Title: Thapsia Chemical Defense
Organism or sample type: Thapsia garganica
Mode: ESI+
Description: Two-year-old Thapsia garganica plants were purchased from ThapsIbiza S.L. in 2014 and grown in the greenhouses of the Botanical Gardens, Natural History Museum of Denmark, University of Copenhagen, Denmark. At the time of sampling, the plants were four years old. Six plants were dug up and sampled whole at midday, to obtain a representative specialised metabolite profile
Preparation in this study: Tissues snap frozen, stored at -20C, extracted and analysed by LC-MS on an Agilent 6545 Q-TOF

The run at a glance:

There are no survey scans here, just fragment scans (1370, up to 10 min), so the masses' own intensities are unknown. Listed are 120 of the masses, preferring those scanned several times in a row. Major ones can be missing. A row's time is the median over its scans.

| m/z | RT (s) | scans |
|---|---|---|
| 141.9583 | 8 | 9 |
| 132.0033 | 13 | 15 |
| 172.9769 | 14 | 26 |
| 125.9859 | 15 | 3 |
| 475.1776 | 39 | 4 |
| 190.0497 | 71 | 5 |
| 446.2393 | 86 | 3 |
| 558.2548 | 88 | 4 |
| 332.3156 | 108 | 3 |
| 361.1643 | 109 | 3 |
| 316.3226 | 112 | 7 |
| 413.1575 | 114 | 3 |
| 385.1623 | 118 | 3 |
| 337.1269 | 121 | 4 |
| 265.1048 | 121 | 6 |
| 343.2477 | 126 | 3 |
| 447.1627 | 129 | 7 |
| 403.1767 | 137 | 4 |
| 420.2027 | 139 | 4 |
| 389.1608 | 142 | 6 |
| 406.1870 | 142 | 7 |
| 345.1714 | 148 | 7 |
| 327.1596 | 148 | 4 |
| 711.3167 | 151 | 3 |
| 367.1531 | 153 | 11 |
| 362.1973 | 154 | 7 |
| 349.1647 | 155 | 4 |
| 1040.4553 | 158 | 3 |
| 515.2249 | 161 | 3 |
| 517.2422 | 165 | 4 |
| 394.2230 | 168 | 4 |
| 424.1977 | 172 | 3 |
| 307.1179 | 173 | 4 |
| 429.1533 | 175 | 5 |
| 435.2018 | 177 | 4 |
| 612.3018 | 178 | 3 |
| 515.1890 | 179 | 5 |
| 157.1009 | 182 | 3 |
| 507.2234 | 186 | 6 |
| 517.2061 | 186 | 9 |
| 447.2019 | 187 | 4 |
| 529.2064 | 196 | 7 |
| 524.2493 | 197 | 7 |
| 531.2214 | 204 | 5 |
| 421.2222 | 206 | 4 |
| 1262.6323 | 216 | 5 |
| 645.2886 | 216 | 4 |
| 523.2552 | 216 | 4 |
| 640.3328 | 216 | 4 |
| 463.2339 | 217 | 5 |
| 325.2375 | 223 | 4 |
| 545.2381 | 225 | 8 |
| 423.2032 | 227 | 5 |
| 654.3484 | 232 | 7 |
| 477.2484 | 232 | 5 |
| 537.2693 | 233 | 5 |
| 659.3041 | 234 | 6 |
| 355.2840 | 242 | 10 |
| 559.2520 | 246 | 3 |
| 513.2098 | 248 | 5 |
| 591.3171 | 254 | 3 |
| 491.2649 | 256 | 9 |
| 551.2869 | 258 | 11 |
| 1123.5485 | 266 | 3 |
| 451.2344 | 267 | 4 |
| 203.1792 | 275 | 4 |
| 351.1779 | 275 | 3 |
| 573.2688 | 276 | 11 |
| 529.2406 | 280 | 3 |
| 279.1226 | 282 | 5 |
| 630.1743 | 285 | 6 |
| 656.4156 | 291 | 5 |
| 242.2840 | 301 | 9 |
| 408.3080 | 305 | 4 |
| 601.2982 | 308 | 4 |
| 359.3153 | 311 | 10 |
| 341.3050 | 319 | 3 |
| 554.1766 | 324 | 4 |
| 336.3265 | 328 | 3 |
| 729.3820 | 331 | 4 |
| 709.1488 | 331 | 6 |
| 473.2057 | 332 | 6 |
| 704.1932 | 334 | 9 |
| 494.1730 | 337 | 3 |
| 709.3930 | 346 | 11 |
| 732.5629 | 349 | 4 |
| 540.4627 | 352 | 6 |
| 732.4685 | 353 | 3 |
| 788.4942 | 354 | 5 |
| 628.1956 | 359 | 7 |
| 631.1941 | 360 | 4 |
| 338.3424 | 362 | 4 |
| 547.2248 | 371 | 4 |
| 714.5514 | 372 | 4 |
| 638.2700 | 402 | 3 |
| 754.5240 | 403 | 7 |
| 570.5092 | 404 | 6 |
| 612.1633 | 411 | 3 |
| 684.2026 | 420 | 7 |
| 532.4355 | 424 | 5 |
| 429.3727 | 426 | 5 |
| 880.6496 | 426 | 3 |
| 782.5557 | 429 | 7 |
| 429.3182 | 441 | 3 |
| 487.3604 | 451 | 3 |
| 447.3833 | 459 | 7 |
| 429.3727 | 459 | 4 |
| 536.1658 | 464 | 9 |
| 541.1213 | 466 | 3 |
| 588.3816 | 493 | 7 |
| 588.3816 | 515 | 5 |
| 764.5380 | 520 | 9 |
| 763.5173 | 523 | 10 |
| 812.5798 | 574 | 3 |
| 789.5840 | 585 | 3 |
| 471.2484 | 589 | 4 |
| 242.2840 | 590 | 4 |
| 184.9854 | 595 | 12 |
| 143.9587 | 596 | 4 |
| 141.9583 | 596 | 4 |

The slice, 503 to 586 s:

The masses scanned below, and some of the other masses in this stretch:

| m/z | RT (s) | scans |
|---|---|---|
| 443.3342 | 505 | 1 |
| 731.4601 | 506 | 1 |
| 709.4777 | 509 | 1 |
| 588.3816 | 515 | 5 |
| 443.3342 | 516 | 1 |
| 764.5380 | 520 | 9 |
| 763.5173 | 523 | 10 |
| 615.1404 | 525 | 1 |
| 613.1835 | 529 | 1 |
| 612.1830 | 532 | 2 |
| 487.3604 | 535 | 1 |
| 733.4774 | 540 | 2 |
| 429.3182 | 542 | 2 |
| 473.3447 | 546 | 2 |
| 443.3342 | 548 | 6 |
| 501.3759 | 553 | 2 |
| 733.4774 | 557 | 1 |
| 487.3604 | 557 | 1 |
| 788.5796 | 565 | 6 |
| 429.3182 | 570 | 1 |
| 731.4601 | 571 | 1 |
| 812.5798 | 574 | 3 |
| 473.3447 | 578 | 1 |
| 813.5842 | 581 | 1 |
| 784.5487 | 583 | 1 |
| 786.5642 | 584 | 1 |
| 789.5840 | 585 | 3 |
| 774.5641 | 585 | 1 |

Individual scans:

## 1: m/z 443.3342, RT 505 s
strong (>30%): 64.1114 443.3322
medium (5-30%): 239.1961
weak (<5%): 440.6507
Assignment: Ion formula probably C23H48NaO6+. This scan alone may not settle the call.

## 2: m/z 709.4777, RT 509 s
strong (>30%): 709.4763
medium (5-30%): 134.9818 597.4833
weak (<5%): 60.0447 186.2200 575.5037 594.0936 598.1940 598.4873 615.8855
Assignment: Likely CCCCCC=CCC=CCCCCCCCC(=O)OC(COC(=O)CCCCCCCCCCCCCCC)COP(=O)(O)OC or a close isomer (C38H71O8P, [M+Na]+).
Fragment ions: 134.9818: CH5NaO4P+ | 709.4763: C38H71NaO8P+ precursor
Chance of each structure for C38H71O8P [M+Na]+: CCCCCC=CCC=CCCCCCCCC(=O)OC(COC(=O)CCCCCCCCCCCCCCC)COP(=O)(O)OC, p=0.39 | not listed, p=0.61

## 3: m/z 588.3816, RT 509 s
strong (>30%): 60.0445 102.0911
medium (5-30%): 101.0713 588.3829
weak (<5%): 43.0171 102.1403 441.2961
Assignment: By mass alone: 101.0713 C4H9N2O+, 60.0445 C2H6NO+.

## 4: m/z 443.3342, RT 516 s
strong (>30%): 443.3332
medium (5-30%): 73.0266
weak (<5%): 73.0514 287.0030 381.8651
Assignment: Ion formula probably C23H48NaO6+. This scan alone may not settle the call.

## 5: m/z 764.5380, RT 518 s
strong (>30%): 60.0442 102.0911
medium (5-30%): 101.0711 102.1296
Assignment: By mass alone: 101.0711 C4H9N2O+, 60.0442 C2H6NO+.

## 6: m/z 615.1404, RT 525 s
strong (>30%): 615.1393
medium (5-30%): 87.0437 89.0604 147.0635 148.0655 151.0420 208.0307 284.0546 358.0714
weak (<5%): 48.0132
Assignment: By mass alone: 89.0604 C4H9O2+, 87.0437 C4H7O2+. Commonly read as 89.0604 (polyethylene glycol unit), though other structures fit.

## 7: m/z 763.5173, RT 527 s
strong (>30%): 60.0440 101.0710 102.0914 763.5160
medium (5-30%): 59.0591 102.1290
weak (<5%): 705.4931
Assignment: By mass alone: 101.0710 C4H9N2O+, 60.0440 C2H6NO+, 59.0591 C2H7N2+.

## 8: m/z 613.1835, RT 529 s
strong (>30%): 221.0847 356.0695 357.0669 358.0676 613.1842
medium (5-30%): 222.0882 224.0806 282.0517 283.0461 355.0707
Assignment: Reads as siloxane background ion. This scan alone may not settle the call.

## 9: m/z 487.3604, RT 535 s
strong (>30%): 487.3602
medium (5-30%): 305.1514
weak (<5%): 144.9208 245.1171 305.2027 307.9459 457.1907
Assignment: Ion formula probably C25H52NaO7+. This scan alone may not settle the call.

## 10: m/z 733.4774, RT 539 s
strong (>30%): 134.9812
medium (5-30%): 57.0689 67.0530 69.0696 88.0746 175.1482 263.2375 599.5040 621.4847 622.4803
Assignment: Likely the lipid PA 37:4 (C40H71O8P, [M+Na]+). This scan alone may not settle the call.
Fragment ions: 57.0689: C4H9+ | 67.0530: C5H7+ | 69.0696: C5H9+ | 134.9812: CH5NaO4P+ | 175.1482: C13H19+ | 263.2375: C18H31O+

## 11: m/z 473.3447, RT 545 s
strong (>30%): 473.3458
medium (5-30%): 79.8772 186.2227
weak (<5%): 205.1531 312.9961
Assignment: Ion formula probably C24H50NaO7+. This scan alone may not settle the call.

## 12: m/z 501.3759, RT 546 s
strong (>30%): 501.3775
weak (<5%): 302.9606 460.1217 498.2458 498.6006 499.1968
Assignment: Ion formula probably C26H54NaO7+. This scan alone may not settle the call.

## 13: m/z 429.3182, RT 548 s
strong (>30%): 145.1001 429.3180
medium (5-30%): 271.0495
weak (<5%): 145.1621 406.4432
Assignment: Ion formula probably C22H46NaO6+. This scan alone may not settle the call.
Fragment ions: 145.1001: C11H13+ | 429.3180: C22H46NaO6+ precursor

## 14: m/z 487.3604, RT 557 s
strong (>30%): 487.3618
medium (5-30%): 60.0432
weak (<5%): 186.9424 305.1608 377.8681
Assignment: Ion formula probably C25H52NaO7+. This scan alone may not settle the call.

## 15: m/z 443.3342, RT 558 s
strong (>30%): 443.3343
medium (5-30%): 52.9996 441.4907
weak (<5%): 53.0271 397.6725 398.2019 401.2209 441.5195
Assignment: Ion formula probably C23H48NaO6+. This scan alone may not settle the call.

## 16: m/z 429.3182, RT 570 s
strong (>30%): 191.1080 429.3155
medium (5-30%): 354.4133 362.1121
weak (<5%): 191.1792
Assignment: Ion formula probably C22H46NaO6+. This scan alone may not settle the call.

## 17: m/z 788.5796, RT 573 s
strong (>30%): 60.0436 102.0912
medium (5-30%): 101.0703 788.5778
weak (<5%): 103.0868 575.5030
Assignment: By mass alone: 101.0703 C4H9N2O+, 60.0436 C2H6NO+.

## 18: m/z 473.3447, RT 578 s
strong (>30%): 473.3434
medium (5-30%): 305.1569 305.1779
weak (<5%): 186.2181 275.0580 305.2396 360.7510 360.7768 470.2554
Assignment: [M+Na]+ of C24H50O7; a weak lead is Hexaethylene glycol monododecyl ether, CCCCCCCCCCCCOCCOCCOCCOCCOCCOCCO or something close to it.

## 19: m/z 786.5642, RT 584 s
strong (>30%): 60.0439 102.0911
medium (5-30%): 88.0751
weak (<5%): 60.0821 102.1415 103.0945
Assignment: By mass alone: 88.0751 C4H10NO+, 60.0439 C2H6NO+.

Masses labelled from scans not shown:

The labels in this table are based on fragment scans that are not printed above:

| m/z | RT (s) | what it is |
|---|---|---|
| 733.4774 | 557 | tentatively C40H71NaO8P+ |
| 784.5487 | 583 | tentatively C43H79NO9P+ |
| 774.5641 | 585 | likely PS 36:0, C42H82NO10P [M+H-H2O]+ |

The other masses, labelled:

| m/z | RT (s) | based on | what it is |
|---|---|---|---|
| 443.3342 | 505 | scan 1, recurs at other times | tentatively C23H48NaO6+ (perhaps background, or a peak's tail) |
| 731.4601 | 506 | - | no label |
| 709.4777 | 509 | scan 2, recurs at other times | likely CCCCCC=CCC=CCCCCCCCC(=O)OC(COC(=O)CCCCCCCCCCCCCCC)COP(=O)(O)OC or an isomer, C38H71O8P [M+Na]+ (perhaps background, or a peak's tail) |
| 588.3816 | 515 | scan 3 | no label |
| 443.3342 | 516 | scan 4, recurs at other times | tentatively C23H48NaO6+ (perhaps background, or a peak's tail) |
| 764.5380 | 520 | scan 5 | no label |
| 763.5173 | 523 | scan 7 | no label |
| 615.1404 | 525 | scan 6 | no label |
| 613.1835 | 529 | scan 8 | probably a siloxane background ion |
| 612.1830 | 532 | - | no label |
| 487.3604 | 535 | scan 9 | tentatively C25H52NaO7+ |
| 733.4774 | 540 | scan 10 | likely PA 37:4, C40H71O8P [M+Na]+ |
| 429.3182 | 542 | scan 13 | tentatively C22H46NaO6+ |
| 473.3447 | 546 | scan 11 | tentatively C24H50NaO7+ |
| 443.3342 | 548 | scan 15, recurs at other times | tentatively C23H48NaO6+ (perhaps background, or a peak's tail) |
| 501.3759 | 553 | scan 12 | tentatively C26H54NaO7+ |
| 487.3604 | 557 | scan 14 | tentatively C25H52NaO7+ |
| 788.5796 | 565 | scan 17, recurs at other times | no label (perhaps background, or a peak's tail) |
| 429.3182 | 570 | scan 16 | tentatively C22H46NaO6+ |
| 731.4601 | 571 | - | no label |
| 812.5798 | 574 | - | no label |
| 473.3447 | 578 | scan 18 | tentatively Hexaethylene glycol monododecyl ether or an isomer, C24H50O7 [M+Na]+, usually a lab contaminant |
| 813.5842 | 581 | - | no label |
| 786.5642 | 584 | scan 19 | no label |
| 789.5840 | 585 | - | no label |